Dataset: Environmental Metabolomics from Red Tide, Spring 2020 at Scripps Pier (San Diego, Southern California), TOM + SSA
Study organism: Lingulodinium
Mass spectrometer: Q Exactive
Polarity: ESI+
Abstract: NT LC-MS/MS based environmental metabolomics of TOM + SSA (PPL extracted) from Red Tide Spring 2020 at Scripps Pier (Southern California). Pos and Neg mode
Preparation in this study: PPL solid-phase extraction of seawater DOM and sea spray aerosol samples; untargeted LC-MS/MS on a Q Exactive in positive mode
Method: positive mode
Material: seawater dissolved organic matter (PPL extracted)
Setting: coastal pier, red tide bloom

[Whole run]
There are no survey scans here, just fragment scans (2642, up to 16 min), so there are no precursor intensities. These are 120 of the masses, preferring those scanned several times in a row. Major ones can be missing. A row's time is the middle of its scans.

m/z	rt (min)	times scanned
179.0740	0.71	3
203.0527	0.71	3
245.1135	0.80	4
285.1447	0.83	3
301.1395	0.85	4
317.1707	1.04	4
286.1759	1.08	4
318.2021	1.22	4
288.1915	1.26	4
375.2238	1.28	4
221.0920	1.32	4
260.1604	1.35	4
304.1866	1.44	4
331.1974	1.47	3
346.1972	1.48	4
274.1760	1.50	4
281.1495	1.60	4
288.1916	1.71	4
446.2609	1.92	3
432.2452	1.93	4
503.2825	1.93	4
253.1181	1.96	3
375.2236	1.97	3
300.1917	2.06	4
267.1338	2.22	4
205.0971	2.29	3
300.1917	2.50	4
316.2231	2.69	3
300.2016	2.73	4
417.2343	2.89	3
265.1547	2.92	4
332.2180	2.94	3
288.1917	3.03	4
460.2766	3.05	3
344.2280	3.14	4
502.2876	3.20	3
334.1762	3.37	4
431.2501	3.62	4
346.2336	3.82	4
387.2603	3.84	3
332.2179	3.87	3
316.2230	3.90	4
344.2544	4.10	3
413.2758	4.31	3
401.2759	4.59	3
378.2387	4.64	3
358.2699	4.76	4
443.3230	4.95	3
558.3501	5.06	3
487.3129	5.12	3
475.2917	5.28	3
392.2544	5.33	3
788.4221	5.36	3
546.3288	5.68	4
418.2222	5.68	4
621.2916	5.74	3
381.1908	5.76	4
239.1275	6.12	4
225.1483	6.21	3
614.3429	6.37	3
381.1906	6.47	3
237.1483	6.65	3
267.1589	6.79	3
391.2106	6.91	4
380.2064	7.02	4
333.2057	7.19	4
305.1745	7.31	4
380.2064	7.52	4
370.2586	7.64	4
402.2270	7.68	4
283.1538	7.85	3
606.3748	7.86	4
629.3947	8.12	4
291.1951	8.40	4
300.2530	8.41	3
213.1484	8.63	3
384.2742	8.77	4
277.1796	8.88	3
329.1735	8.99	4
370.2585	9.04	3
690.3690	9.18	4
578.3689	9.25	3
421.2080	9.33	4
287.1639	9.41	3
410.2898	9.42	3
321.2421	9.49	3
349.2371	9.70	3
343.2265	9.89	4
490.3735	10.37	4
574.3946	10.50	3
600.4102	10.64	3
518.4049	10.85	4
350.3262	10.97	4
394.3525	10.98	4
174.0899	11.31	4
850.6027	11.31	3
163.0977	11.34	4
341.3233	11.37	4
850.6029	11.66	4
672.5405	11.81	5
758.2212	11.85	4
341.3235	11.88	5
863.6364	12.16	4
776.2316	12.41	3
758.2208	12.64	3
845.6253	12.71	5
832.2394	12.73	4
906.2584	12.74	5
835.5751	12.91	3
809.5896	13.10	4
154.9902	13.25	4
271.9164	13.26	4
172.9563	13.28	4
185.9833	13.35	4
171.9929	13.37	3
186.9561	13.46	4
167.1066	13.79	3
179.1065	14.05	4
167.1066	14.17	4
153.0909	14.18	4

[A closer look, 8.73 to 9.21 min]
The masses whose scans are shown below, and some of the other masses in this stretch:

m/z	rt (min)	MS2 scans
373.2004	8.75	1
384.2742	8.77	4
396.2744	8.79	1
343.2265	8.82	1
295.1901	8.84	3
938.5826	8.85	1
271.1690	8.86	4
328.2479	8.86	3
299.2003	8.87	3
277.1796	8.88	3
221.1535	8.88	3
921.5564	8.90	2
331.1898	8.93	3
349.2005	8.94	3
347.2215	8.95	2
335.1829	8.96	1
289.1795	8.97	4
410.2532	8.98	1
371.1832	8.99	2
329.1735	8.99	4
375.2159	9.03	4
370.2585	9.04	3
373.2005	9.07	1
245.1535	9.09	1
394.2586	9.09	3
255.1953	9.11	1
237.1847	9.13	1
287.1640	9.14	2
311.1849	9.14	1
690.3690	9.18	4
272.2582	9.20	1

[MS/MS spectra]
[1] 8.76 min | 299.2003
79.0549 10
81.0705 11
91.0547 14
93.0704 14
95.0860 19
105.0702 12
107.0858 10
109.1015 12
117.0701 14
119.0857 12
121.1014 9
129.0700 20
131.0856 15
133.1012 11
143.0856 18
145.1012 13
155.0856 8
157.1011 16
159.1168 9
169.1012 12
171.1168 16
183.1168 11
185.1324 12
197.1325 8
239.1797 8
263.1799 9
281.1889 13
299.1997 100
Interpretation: The ion is C20H27O2+.
Fragment ions: m/z 79.0549 C6H7+ | m/z 81.0705 C6H9+ | m/z 91.0547 C7H7+ | m/z 93.0704 C7H9+ | m/z 95.0860 C7H11+ | m/z 105.0702 C8H9+ | m/z 107.0858 C8H11+ | m/z 109.1015 C8H13+ | m/z 117.0701 C9H9+ | m/z 119.0857 C9H11+ | m/z 121.1014 C9H13+ | m/z 129.0700 C10H9+ | m/z 131.0856 C10H11+ | m/z 133.1012 C10H13+ | m/z 143.0856 C11H11+ | m/z 145.1012 C11H13+ | m/z 155.0856 C12H11+ | m/z 157.1011 C12H13+ | m/z 159.1168 C12H15+ | m/z 169.1012 C13H13+ | m/z 171.1168 C13H15+ | m/z 183.1168 C14H15+ | m/z 185.1324 C14H17+ | m/z 197.1325 C15H17+ | m/z 239.1797 C18H23+ loss of C2H4O2 | m/z 263.1799 C20H23+ loss of 2 H2O | m/z 299.1997 C20H27O2+ (precursor)

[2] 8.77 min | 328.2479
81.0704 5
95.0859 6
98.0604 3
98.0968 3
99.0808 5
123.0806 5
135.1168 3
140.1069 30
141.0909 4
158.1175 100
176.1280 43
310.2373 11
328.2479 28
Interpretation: Level 3: C18H33NO4 | [M+H]+ | CC(C)CC1NC(=O)CCCCCCCC(C)OC(=O)CC1O or isomer.
Fragment ions: m/z 123.0806 C8H11O+ | m/z 135.1168 C10H15+ | m/z 140.1069 C8H14NO+ | m/z 158.1175 C8H16NO2+ | m/z 176.1280 C8H18NO3+ | m/z 310.2373 C18H32NO3+ loss of H2O | m/z 328.2479 C18H34NO4+ (precursor)

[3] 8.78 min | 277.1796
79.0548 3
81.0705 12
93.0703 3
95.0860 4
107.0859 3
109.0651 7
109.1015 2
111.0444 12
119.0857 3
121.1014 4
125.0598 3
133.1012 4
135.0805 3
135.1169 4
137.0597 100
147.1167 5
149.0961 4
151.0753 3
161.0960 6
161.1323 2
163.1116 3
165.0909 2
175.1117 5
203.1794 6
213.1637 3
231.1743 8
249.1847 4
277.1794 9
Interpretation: The ion is C17H25O3+.
Fragment ions: m/z 81.0705 C6H9+ | m/z 95.0860 C7H11+ | m/z 109.0651 C7H9O+ | m/z 111.0444 C6H7O2+ | m/z 135.1169 C10H15+ | m/z 137.0597 C8H9O2+ | m/z 147.1167 C11H15+ | m/z 161.0960 C11H13O+ | m/z 175.1117 C12H15O+ | m/z 203.1794 C15H23+ loss of C2H2O3 | m/z 231.1743 C16H23O+ loss of CH2O2 | m/z 249.1847 C16H25O2+ loss of CO | m/z 277.1794 C17H25O3+ (precursor)

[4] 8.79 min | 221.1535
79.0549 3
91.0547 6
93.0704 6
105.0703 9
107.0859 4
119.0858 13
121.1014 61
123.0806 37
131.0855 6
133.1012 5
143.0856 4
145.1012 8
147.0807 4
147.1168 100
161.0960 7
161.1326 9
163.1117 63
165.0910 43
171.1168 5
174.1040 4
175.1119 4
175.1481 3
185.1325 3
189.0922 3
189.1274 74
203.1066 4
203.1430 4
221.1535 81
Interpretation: The ion is C14H21O2+.
Fragment ions: m/z 91.0547 C7H7+ | m/z 93.0704 C7H9+ | m/z 105.0703 C8H9+ | m/z 107.0859 C8H11+ | m/z 119.0858 C9H11+ | m/z 121.1014 C9H13+ | m/z 123.0806 C8H11O+ loss of C6H10O | m/z 131.0855 C10H11+ loss of C4H10O2 | m/z 133.1012 C10H13+ loss of C4H8O2 | m/z 143.0856 C11H11+ | m/z 145.1012 C11H13+ loss of C3H8O2 | m/z 147.1168 C11H15+ loss of C3H6O2 | m/z 161.0960 C11H13O+ loss of C3H8O | m/z 161.1326 C12H17+ loss of C2H4O2 | m/z 163.1117 C11H15O+ loss of C3H6O | m/z 165.0910 C10H13O2+ loss of C4H8 | m/z 171.1168 C13H15+ | m/z 189.1274 C13H17O+ loss of CH4O | m/z 203.1430 C14H19O+ loss of H2O | m/z 221.1535 C14H21O2+ (precursor)

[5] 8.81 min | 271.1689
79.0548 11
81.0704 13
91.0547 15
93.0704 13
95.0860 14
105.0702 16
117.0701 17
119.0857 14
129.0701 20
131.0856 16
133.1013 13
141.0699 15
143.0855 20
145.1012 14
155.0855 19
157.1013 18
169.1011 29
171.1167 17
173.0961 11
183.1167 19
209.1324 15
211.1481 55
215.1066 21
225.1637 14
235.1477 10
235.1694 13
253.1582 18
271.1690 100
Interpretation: The ion is C18H23O2+.
Fragment ions: m/z 79.0548 C6H7+ | m/z 81.0704 C6H9+ | m/z 91.0547 C7H7+ | m/z 93.0704 C7H9+ | m/z 95.0860 C7H11+ | m/z 105.0702 C8H9+ | m/z 117.0701 C9H9+ | m/z 119.0857 C9H11+ | m/z 129.0701 C10H9+ | m/z 131.0856 C10H11+ | m/z 133.1013 C10H13+ | m/z 141.0699 C11H9+ | m/z 143.0855 C11H11+ | m/z 145.1012 C11H13+ | m/z 155.0855 C12H11+ | m/z 157.1013 C12H13+ | m/z 169.1011 C13H13+ | m/z 171.1167 C13H15+ | m/z 173.0961 C12H13O+ loss of C6H10O | m/z 183.1167 C14H15+ loss of C4H8O2 | m/z 209.1324 C16H17+ loss of C2H6O2 | m/z 211.1481 C16H19+ loss of C2H4O2 | m/z 215.1066 C14H15O2+ loss of C4H8 | m/z 225.1637 C17H21+ loss of CH2O2 | m/z 235.1477 C18H19+ loss of 2 H2O | m/z 253.1582 C18H21O+ loss of H2O | m/z 271.1690 C18H23O2+ (precursor)

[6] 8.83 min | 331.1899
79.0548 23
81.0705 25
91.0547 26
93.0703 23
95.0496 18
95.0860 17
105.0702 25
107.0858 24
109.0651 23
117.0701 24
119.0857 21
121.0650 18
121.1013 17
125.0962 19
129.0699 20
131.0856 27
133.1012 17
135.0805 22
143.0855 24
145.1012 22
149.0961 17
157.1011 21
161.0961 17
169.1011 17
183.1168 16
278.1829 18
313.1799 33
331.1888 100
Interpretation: The ion is C20H27O4+.
Fragment ions: m/z 79.0548 C6H7+ | m/z 81.0705 C6H9+ | m/z 91.0547 C7H7+ | m/z 93.0703 C7H9+ | m/z 95.0496 C6H7O+ | m/z 95.0860 C7H11+ | m/z 105.0702 C8H9+ | m/z 107.0858 C8H11+ | m/z 109.0651 C7H9O+ | m/z 117.0701 C9H9+ | m/z 119.0857 C9H11+ | m/z 121.0650 C8H9O+ | m/z 121.1013 C9H13+ | m/z 125.0962 C8H13O+ | m/z 129.0699 C10H9+ | m/z 131.0856 C10H11+ | m/z 133.1012 C10H13+ | m/z 135.0805 C9H11O+ | m/z 143.0855 C11H11+ | m/z 145.1012 C11H13+ | m/z 149.0961 C10H13O+ | m/z 157.1011 C12H13+ | m/z 161.0961 C11H13O+ | m/z 169.1011 C13H13+ | m/z 183.1168 C14H15+ | m/z 313.1799 C20H25O3+ loss of H2O | m/z 331.1888 C20H27O4+ (precursor)

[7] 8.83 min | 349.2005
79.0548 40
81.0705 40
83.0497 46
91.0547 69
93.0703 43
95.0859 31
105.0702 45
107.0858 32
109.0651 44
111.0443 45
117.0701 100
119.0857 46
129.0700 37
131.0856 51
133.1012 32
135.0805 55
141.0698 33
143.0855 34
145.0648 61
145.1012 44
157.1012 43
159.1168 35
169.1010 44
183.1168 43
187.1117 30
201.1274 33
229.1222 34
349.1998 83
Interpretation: The ion is C20H29O5+.
Fragment ions: m/z 79.0548 C6H7+ | m/z 81.0705 C6H9+ | m/z 83.0497 C5H7O+ | m/z 91.0547 C7H7+ | m/z 93.0703 C7H9+ | m/z 95.0859 C7H11+ | m/z 105.0702 C8H9+ | m/z 107.0858 C8H11+ | m/z 109.0651 C7H9O+ | m/z 111.0443 C6H7O2+ | m/z 117.0701 C9H9+ | m/z 119.0857 C9H11+ | m/z 129.0700 C10H9+ | m/z 131.0856 C10H11+ | m/z 133.1012 C10H13+ | m/z 135.0805 C9H11O+ | m/z 141.0698 C11H9+ | m/z 143.0855 C11H11+ | m/z 145.0648 C10H9O+ | m/z 145.1012 C11H13+ | m/z 157.1012 C12H13+ | m/z 159.1168 C12H15+ | m/z 169.1010 C13H13+ | m/z 183.1168 C14H15+ | m/z 187.1117 C13H15O+ | m/z 201.1274 C14H17O+ | m/z 229.1222 C15H17O2+ | m/z 349.1998 C20H29O5+ (precursor)

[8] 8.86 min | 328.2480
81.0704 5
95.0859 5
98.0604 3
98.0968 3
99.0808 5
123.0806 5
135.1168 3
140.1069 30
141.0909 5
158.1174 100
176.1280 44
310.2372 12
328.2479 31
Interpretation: [M+H]+ of C18H33NO4; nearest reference CC(C)CC1NC(=O)CCCCCCCC(C)OC(=O)CC1O, or a close isomer.
Fragment ions: m/z 123.0806 C8H11O+ | m/z 135.1168 C10H15+ | m/z 140.1069 C8H14NO+ | m/z 158.1174 C8H16NO2+ | m/z 176.1280 C8H18NO3+ | m/z 310.2372 C18H32NO3+ loss of H2O | m/z 328.2479 C18H34NO4+ (precursor)

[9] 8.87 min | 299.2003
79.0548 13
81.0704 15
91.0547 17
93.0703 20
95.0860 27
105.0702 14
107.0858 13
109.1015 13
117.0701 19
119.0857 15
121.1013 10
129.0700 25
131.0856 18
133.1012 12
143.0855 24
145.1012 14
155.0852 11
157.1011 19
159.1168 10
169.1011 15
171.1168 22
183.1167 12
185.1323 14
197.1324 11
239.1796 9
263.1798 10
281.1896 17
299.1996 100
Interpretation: The ion is C20H27O2+.
Fragment ions: m/z 79.0548 C6H7+ | m/z 81.0704 C6H9+ | m/z 91.0547 C7H7+ | m/z 93.0703 C7H9+ | m/z 95.0860 C7H11+ | m/z 105.0702 C8H9+ | m/z 107.0858 C8H11+ | m/z 109.1015 C8H13+ | m/z 117.0701 C9H9+ | m/z 119.0857 C9H11+ | m/z 121.1013 C9H13+ | m/z 129.0700 C10H9+ | m/z 131.0856 C10H11+ | m/z 133.1012 C10H13+ | m/z 143.0855 C11H11+ | m/z 145.1012 C11H13+ | m/z 155.0852 C12H11+ | m/z 157.1011 C12H13+ | m/z 159.1168 C12H15+ | m/z 169.1011 C13H13+ | m/z 171.1168 C13H15+ | m/z 183.1167 C14H15+ | m/z 185.1323 C14H17+ | m/z 197.1324 C15H17+ | m/z 239.1796 C18H23+ loss of C2H4O2 | m/z 263.1798 C20H23+ loss of 2 H2O | m/z 281.1896 C20H25O+ loss of H2O | m/z 299.1996 C20H27O2+ (precursor)

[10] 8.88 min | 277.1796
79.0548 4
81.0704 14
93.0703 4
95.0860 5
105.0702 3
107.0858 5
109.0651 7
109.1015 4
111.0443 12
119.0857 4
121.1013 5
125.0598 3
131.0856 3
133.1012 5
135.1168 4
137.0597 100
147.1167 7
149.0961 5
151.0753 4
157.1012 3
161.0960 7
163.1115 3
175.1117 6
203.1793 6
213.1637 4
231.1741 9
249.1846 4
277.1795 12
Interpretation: The ion is C17H25O3+.
Fragment ions: m/z 81.0704 C6H9+ | m/z 93.0703 C7H9+ | m/z 95.0860 C7H11+ | m/z 107.0858 C8H11+ | m/z 109.0651 C7H9O+ | m/z 111.0443 C6H7O2+ | m/z 119.0857 C9H11+ | m/z 121.1013 C9H13+ | m/z 133.1012 C10H13+ | m/z 135.1168 C10H15+ | m/z 137.0597 C8H9O2+ | m/z 147.1167 C11H15+ | m/z 149.0961 C10H13O+ | m/z 161.0960 C11H13O+ | m/z 175.1117 C12H15O+ | m/z 203.1793 C15H23+ loss of C2H2O3 | m/z 231.1741 C16H23O+ loss of CH2O2 | m/z 249.1846 C16H25O2+ loss of CO | m/z 277.1795 C17H25O3+ (precursor)

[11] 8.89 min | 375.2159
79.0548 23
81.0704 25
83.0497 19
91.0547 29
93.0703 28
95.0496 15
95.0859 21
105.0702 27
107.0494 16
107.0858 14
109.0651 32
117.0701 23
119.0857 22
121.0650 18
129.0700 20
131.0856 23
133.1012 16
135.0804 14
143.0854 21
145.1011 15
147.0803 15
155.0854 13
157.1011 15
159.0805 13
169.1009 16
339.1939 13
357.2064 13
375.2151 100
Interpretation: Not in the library, but it fragments like Bufarenogin (CC12CCC(O)CC1CCC1C2C(=O)C(O)C2(C)C(c3ccc(=O)oc3)CCC12O) offset by -42.0106 = -C2H2O. 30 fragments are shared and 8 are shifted. Ion C22H31O5+, neutral C22H30O5. The formula is firmer than the structure.
Fragment ions: m/z 79.0548 C6H7+ | m/z 81.0704 C6H9+ | m/z 91.0547 C7H7+ | m/z 93.0703 C7H9+ | m/z 95.0496 C6H7O+ | m/z 95.0859 C7H11+ | m/z 105.0702 C8H9+ | m/z 107.0494 C7H7O+ | m/z 107.0858 C8H11+ | m/z 109.0651 C7H9O+ | m/z 117.0701 C9H9+ | m/z 119.0857 C9H11+ | m/z 121.0650 C8H9O+ | m/z 129.0700 C10H9+ | m/z 131.0856 C10H11+ | m/z 133.1012 C10H13+ | m/z 135.0804 C9H11O+ | m/z 143.0854 C11H11+ | m/z 145.1011 C11H13+ | m/z 147.0803 C10H11O+ | m/z 155.0854 C12H11+ | m/z 157.1011 C12H13+ | m/z 159.0805 C11H11O+ | m/z 169.1009 C13H13+ | m/z 357.2064 C22H29O4+ loss of H2O | m/z 375.2151 C22H31O5+ (precursor)

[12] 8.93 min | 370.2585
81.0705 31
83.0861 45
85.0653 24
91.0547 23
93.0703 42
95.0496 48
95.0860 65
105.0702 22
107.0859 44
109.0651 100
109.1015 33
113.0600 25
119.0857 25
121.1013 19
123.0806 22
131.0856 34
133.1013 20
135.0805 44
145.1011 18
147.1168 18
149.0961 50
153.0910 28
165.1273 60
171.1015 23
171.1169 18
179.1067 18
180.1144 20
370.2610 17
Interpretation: C20H36NO5+; most likely C20H32O5 as [M+NH4]+. No structure assigned.
Fragment ions: m/z 81.0705 C6H9+ | m/z 83.0861 C6H11+ | m/z 85.0653 C5H9O+ | m/z 91.0547 C7H7+ | m/z 93.0703 C7H9+ | m/z 95.0496 C6H7O+ | m/z 95.0860 C7H11+ | m/z 105.0702 C8H9+ | m/z 107.0859 C8H11+ | m/z 109.0651 C7H9O+ | m/z 109.1015 C8H13+ | m/z 113.0600 C6H9O2+ | m/z 119.0857 C9H11+ | m/z 121.1013 C9H13+ | m/z 123.0806 C8H11O+ | m/z 131.0856 C10H11+ | m/z 133.1013 C10H13+ | m/z 135.0805 C9H11O+ | m/z 145.1011 C11H13+ | m/z 147.1168 C11H15+ | m/z 149.0961 C10H13O+ | m/z 153.0910 C9H13O2+ | m/z 165.1273 C11H17O+ | m/z 171.1015 C9H15O3+ | m/z 171.1169 C13H15+ | m/z 179.1067 C11H15O2+ | m/z 180.1144 C11H16O2+• | m/z 370.2610 C20H36NO5+ (precursor)

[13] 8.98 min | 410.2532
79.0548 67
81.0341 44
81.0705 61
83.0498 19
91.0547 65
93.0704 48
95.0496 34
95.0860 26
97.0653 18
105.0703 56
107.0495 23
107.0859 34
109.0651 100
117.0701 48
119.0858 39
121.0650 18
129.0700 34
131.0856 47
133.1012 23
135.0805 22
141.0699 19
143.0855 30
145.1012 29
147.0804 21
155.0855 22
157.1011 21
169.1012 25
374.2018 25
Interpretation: C22H36NO6+; most likely C22H32O6 as [M+NH4]+. No structure assigned.
Fragment ions: m/z 79.0548 C6H7+ | m/z 81.0341 C5H5O+ | m/z 81.0705 C6H9+ | m/z 83.0498 C5H7O+ | m/z 91.0547 C7H7+ | m/z 93.0704 C7H9+ | m/z 95.0496 C6H7O+ | m/z 95.0860 C7H11+ | m/z 97.0653 C6H9O+ | m/z 105.0703 C8H9+ | m/z 107.0495 C7H7O+ | m/z 107.0859 C8H11+ | m/z 109.0651 C7H9O+ | m/z 117.0701 C9H9+ | m/z 119.0858 C9H11+ | m/z 121.0650 C8H9O+ | m/z 129.0700 C10H9+ | m/z 131.0856 C10H11+ | m/z 133.1012 C10H13+ | m/z 135.0805 C9H11O+ | m/z 141.0699 C11H9+ | m/z 143.0855 C11H11+ | m/z 145.1012 C11H13+ | m/z 147.0804 C10H11O+ | m/z 155.0855 C12H11+ | m/z 157.1011 C12H13+ | m/z 169.1012 C13H13+

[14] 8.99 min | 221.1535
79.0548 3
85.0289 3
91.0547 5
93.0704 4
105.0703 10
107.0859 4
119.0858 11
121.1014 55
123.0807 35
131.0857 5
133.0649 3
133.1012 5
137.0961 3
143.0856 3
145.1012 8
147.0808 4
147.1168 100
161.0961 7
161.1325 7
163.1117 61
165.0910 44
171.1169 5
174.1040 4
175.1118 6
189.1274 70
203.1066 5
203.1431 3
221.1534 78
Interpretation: The ion is C14H21O2+.
Fragment ions: m/z 91.0547 C7H7+ | m/z 105.0703 C8H9+ | m/z 119.0858 C9H11+ | m/z 121.1014 C9H13+ | m/z 123.0807 C8H11O+ loss of C6H10O | m/z 131.0857 C10H11+ loss of C4H10O2 | m/z 133.1012 C10H13+ loss of C4H8O2 | m/z 145.1012 C11H13+ loss of C3H8O2 | m/z 147.1168 C11H15+ loss of C3H6O2 | m/z 161.0961 C11H13O+ loss of C3H8O | m/z 161.1325 C12H17+ loss of C2H4O2 | m/z 163.1117 C11H15O+ loss of C3H6O | m/z 165.0910 C10H13O2+ loss of C4H8 | m/z 171.1169 C13H15+ | m/z 175.1118 C12H15O+ loss of C2H6O | m/z 189.1274 C13H17O+ loss of CH4O | m/z 221.1534 C14H21O2+ (precursor)

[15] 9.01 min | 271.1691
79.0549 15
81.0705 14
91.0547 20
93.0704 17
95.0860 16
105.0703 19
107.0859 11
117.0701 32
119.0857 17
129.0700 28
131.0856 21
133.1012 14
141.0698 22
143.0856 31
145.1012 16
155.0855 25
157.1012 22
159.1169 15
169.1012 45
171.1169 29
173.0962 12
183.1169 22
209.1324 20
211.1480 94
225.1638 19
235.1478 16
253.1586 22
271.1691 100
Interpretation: The ion is C18H23O2+.
Fragment ions: m/z 79.0549 C6H7+ | m/z 81.0705 C6H9+ | m/z 91.0547 C7H7+ | m/z 93.0704 C7H9+ | m/z 95.0860 C7H11+ | m/z 105.0703 C8H9+ | m/z 107.0859 C8H11+ | m/z 117.0701 C9H9+ | m/z 119.0857 C9H11+ | m/z 129.0700 C10H9+ | m/z 131.0856 C10H11+ | m/z 133.1012 C10H13+ | m/z 141.0698 C11H9+ | m/z 143.0856 C11H11+ | m/z 145.1012 C11H13+ | m/z 155.0855 C12H11+ | m/z 157.1012 C12H13+ | m/z 159.1169 C12H15+ | m/z 169.1012 C13H13+ | m/z 171.1169 C13H15+ | m/z 173.0962 C12H13O+ loss of C6H10O | m/z 183.1169 C14H15+ loss of C4H8O2 | m/z 209.1324 C16H17+ loss of C2H6O2 | m/z 211.1480 C16H19+ loss of C2H4O2 | m/z 225.1638 C17H21+ loss of CH2O2 | m/z 235.1478 C18H19+ loss of 2 H2O | m/z 253.1586 C18H21O+ loss of H2O | m/z 271.1691 C18H23O2+ (precursor)

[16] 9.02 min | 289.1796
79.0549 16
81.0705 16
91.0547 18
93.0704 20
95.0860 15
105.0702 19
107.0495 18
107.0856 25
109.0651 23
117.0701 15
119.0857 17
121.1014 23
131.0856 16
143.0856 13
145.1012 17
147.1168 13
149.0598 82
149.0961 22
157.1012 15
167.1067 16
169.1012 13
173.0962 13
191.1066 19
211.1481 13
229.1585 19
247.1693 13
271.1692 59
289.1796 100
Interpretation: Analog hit: FA 18:4+1O | CCC=CCC1C(=O)C=CC1CCCCCCCC(=O)O | [M+H-H2O]+ | delta +13.9793 | +O -H2. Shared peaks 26, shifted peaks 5. That gives C18H25O3+. The link is tentative.
Fragment ions: m/z 79.0549 C6H7+ | m/z 81.0705 C6H9+ | m/z 91.0547 C7H7+ | m/z 93.0704 C7H9+ | m/z 95.0860 C7H11+ | m/z 105.0702 C8H9+ | m/z 107.0495 C7H7O+ | m/z 107.0856 C8H11+ | m/z 109.0651 C7H9O+ | m/z 117.0701 C9H9+ | m/z 119.0857 C9H11+ | m/z 121.1014 C9H13+ | m/z 131.0856 C10H11+ | m/z 143.0856 C11H11+ | m/z 145.1012 C11H13+ | m/z 147.1168 C11H15+ | m/z 149.0598 C9H9O2+ | m/z 149.0961 C10H13O+ | m/z 157.1012 C12H13+ | m/z 173.0962 C12H13O+ | m/z 271.1692 C18H23O2+ loss of H2O | m/z 289.1796 C18H25O3+ (precursor)

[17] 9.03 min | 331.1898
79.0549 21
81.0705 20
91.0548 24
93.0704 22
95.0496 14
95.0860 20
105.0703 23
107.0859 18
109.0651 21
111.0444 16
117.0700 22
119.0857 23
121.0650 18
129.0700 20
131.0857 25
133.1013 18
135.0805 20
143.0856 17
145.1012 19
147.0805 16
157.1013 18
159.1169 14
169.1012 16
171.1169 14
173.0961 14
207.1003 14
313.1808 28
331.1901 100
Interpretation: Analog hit: 9-hydroxy-1,4a-dimethyl-7-propan-2-yl-2,3,4,9,10,10a-hexahydrophenanthrene-1-carboxylic acid | CC(C)c1ccc2c(c1)C(O)CC1C(C)(C(=O)O)CCCC21C | [M+H]+ | delta +13.9793 | +O -H2. (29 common, 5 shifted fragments) So [M+H]+ of C20H26O4. The link is tentative.
Fragment ions: m/z 79.0549 C6H7+ | m/z 81.0705 C6H9+ | m/z 91.0548 C7H7+ | m/z 93.0704 C7H9+ | m/z 95.0496 C6H7O+ | m/z 95.0860 C7H11+ | m/z 105.0703 C8H9+ | m/z 107.0859 C8H11+ | m/z 109.0651 C7H9O+ | m/z 117.0700 C9H9+ | m/z 119.0857 C9H11+ | m/z 121.0650 C8H9O+ | m/z 129.0700 C10H9+ | m/z 131.0857 C10H11+ | m/z 133.1013 C10H13+ | m/z 135.0805 C9H11O+ | m/z 143.0856 C11H11+ | m/z 145.1012 C11H13+ | m/z 147.0805 C10H11O+ | m/z 157.1013 C12H13+ | m/z 159.1169 C12H15+ | m/z 169.1012 C13H13+ | m/z 171.1169 C13H15+ | m/z 173.0961 C12H13O+ | m/z 331.1901 C20H27O4+ (precursor)

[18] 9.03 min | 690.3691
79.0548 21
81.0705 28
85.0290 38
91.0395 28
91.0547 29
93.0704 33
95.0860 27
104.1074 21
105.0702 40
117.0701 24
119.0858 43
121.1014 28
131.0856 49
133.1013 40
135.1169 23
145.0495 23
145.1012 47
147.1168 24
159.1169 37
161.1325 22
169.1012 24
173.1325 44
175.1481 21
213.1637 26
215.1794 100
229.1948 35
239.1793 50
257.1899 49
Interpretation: The ion is C33H56NO14+. Class: Glycerolipids.
Fragment ions: m/z 79.0548 C6H7+ | m/z 81.0705 C6H9+ | m/z 85.0290 C4H5O2+ | m/z 91.0395 C3H7O3+ | m/z 91.0547 C7H7+ | m/z 93.0704 C7H9+ | m/z 95.0860 C7H11+ | m/z 105.0702 C8H9+ | m/z 117.0701 C9H9+ | m/z 119.0858 C9H11+ | m/z 121.1014 C9H13+ | m/z 131.0856 C10H11+ | m/z 133.1013 C10H13+ | m/z 135.1169 C10H15+ | m/z 145.0495 C6H9O4+ | m/z 145.1012 C11H13+ | m/z 147.1168 C11H15+ | m/z 159.1169 C12H15+ | m/z 161.1325 C12H17+ | m/z 169.1012 C13H13+ | m/z 173.1325 C13H17+ | m/z 175.1481 C13H19+ | m/z 213.1637 C16H21+ | m/z 215.1794 C16H23+ | m/z 229.1948 C17H25+ | m/z 239.1793 C18H23+ | m/z 257.1899 C18H25O+

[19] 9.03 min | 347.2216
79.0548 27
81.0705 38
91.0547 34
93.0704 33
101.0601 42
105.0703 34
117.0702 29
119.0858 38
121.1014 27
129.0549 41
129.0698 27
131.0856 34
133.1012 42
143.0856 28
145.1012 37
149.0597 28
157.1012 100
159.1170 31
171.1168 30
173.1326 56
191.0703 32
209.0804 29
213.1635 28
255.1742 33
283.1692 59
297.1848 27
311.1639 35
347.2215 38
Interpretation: The ion is C21H31O4+.
Fragment ions: m/z 79.0548 C6H7+ | m/z 81.0705 C6H9+ | m/z 91.0547 C7H7+ | m/z 93.0704 C7H9+ | m/z 101.0601 C5H9O2+ | m/z 105.0703 C8H9+ | m/z 117.0702 C9H9+ | m/z 119.0858 C9H11+ | m/z 121.1014 C9H13+ | m/z 129.0549 C6H9O3+ | m/z 129.0698 C10H9+ | m/z 131.0856 C10H11+ | m/z 133.1012 C10H13+ | m/z 143.0856 C11H11+ | m/z 145.1012 C11H13+ | m/z 149.0597 C9H9O2+ | m/z 157.1012 C12H13+ | m/z 159.1170 C12H15+ | m/z 171.1168 C13H15+ | m/z 173.1326 C13H17+ | m/z 191.0703 C11H11O3+ | m/z 209.0804 C11H13O4+ | m/z 213.1635 C16H21+ | m/z 255.1742 C18H23O+ loss of C3H8O3 | m/z 283.1692 C19H23O2+ | m/z 297.1848 C20H25O2+ | m/z 347.2215 C21H31O4+ (precursor)

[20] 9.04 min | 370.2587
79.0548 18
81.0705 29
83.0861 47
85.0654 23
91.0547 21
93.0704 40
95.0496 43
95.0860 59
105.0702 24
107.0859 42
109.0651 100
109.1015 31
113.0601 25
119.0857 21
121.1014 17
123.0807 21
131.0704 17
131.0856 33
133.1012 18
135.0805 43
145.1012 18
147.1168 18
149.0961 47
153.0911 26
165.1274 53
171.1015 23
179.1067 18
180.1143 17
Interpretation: C20H36NO5+; most likely C20H32O5 as [M+NH4]+. No structure assigned.
Fragment ions: m/z 79.0548 C6H7+ | m/z 81.0705 C6H9+ | m/z 83.0861 C6H11+ | m/z 85.0654 C5H9O+ | m/z 91.0547 C7H7+ | m/z 93.0704 C7H9+ | m/z 95.0496 C6H7O+ | m/z 95.0860 C7H11+ | m/z 105.0702 C8H9+ | m/z 107.0859 C8H11+ | m/z 109.0651 C7H9O+ | m/z 109.1015 C8H13+ | m/z 113.0601 C6H9O2+ | m/z 119.0857 C9H11+ | m/z 121.1014 C9H13+ | m/z 123.0807 C8H11O+ | m/z 131.0704 C6H11O3+ | m/z 131.0856 C10H11+ | m/z 133.1012 C10H13+ | m/z 135.0805 C9H11O+ | m/z 145.1012 C11H13+ | m/z 147.1168 C11H15+ | m/z 149.0961 C10H13O+ | m/z 153.0911 C9H13O2+ | m/z 165.1274 C11H17O+ | m/z 171.1015 C9H15O3+ | m/z 179.1067 C11H15O2+ | m/z 180.1143 C11H16O2+•

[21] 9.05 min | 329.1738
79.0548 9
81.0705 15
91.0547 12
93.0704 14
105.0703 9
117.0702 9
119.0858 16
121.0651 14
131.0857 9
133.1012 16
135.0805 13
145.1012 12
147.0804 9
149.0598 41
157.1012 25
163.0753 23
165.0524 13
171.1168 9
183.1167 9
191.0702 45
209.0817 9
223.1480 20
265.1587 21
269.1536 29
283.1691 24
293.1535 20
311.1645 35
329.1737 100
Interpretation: The ion is C20H25O4+.
Fragment ions: m/z 79.0548 C6H7+ | m/z 81.0705 C6H9+ | m/z 91.0547 C7H7+ | m/z 93.0704 C7H9+ | m/z 105.0703 C8H9+ | m/z 117.0702 C9H9+ | m/z 119.0858 C9H11+ | m/z 121.0651 C8H9O+ | m/z 131.0857 C10H11+ | m/z 133.1012 C10H13+ | m/z 135.0805 C9H11O+ | m/z 145.1012 C11H13+ | m/z 147.0804 C10H11O+ | m/z 149.0598 C9H9O2+ | m/z 157.1012 C12H13+ | m/z 163.0753 C10H11O2+ | m/z 171.1168 C13H15+ | m/z 183.1167 C14H15+ | m/z 191.0702 C11H11O3+ | m/z 209.0817 C11H13O4+ | m/z 223.1480 C17H19+ | m/z 265.1587 C19H21O+ loss of CH2O2 + H2O | m/z 269.1536 C18H21O2+ loss of C2H4O2 | m/z 283.1691 C19H23O2+ loss of CH2O2 | m/z 293.1535 C20H21O2+ loss of 2 H2O | m/z 311.1645 C20H23O3+ loss of H2O | m/z 329.1737 C20H25O4+ (precursor)

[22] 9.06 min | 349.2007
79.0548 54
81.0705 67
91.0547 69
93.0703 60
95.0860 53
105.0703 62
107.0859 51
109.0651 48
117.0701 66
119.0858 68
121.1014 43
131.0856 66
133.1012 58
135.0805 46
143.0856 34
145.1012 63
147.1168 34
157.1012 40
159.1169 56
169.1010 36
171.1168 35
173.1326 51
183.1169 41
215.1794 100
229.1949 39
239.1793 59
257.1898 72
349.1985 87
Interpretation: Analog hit: 3-HYDROXY-4-(SUCCIN-2-YL)-CARYOLANE delta-LACTONE | CC12CCC3C(CC3(C)C)C3(C1)OC(=O)CC(C(=O)O)C3CC2 | [M+H]+ | delta +27.9949 | +CO. 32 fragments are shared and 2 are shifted. Formula C20H28O5, [M+H]+. Treat the relationship as a lead only.
Fragment ions: m/z 79.0548 C6H7+ | m/z 81.0705 C6H9+ | m/z 91.0547 C7H7+ | m/z 93.0703 C7H9+ | m/z 95.0860 C7H11+ | m/z 105.0703 C8H9+ | m/z 107.0859 C8H11+ | m/z 109.0651 C7H9O+ | m/z 117.0701 C9H9+ | m/z 119.0858 C9H11+ | m/z 121.1014 C9H13+ | m/z 131.0856 C10H11+ | m/z 133.1012 C10H13+ | m/z 135.0805 C9H11O+ | m/z 143.0856 C11H11+ | m/z 145.1012 C11H13+ | m/z 147.1168 C11H15+ | m/z 157.1012 C12H13+ | m/z 159.1169 C12H15+ | m/z 169.1010 C13H13+ | m/z 171.1168 C13H15+ | m/z 173.1326 C13H17+ | m/z 183.1169 C14H15+ | m/z 349.1985 C20H29O5+ (precursor)

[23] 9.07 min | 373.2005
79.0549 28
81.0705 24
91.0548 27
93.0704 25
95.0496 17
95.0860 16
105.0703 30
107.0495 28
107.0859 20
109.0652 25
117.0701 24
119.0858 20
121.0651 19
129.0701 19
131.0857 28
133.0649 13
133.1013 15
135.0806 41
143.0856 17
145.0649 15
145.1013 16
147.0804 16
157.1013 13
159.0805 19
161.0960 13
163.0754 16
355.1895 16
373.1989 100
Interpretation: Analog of Canrenoic acid (CC12CCC(=O)C=C1C=CC1C2CCC2(C)C1CCC2(O)CCC(=O)O); mass difference +13.9793, +O -H2. (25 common, 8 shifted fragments) So [M+H]+ of C22H28O5. Treat the relationship as a lead only.
Fragment ions: m/z 79.0549 C6H7+ | m/z 81.0705 C6H9+ | m/z 91.0548 C7H7+ | m/z 93.0704 C7H9+ | m/z 95.0496 C6H7O+ | m/z 95.0860 C7H11+ | m/z 105.0703 C8H9+ | m/z 107.0495 C7H7O+ | m/z 107.0859 C8H11+ | m/z 109.0652 C7H9O+ | m/z 117.0701 C9H9+ | m/z 119.0858 C9H11+ | m/z 121.0651 C8H9O+ | m/z 129.0701 C10H9+ | m/z 131.0857 C10H11+ | m/z 133.0649 C9H9O+ | m/z 133.1013 C10H13+ | m/z 135.0806 C9H11O+ | m/z 143.0856 C11H11+ | m/z 145.0649 C10H9O+ | m/z 145.1013 C11H13+ | m/z 147.0804 C10H11O+ | m/z 157.1013 C12H13+ | m/z 159.0805 C11H11O+ | m/z 161.0960 C11H13O+ | m/z 163.0754 C10H11O2+ | m/z 373.1989 C22H29O5+ (precursor)

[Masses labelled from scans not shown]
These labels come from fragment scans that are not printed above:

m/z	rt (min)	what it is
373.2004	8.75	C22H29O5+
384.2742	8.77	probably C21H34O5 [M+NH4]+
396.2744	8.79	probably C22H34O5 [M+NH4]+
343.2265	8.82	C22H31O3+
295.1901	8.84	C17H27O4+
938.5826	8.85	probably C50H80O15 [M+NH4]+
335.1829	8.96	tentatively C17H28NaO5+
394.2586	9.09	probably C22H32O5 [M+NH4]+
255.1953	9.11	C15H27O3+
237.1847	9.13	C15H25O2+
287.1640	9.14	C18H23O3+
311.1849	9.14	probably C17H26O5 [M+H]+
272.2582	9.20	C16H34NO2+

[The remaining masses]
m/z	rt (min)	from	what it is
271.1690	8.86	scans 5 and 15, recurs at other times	C18H23O2+ (perhaps background, or a peak's tail)
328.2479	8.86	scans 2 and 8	tentatively CC(C)CC1NC(=O)CCCCCCCC(C)OC(=O)CC1O or an isomer, C18H33NO4 [M+H]+
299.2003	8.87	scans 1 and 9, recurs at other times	C20H27O2+ (perhaps background, or a peak's tail)
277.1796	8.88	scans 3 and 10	C17H25O3+
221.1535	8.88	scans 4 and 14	C14H21O2+
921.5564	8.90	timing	probably [M+H]+ of the molecule that gives 938.5826 (C50H80O15)
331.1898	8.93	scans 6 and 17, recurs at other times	probably C20H26O4 [M+H]+ (perhaps background, or a peak's tail)
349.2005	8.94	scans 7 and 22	probably C20H28O5 [M+H]+
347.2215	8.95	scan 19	C21H31O4+
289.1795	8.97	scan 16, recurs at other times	C18H25O3+ (perhaps background, or a peak's tail)
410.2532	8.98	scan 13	probably C22H32O6 [M+NH4]+
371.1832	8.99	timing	probably [M+Na]+ of the molecule that gives 349.2005 (C20H28O5)
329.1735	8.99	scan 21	C20H25O4+
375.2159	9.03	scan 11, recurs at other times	C22H31O5+ (perhaps background, or a peak's tail)
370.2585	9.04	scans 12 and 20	probably C20H32O5 [M+NH4]+
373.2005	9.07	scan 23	probably C22H28O5 [M+H]+
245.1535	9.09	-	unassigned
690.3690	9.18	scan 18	C33H56NO14+

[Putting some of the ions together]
- At 8.85 min, 2 masses probably come from one molecule, C50H80O15: 938.5826 [M+NH4]+ and 921.5564 [M+H]+.
- At 8.94 min, 2 masses probably come from one molecule, C20H28O5: 349.2005 [M+H]+ and 371.1832 [M+Na]+.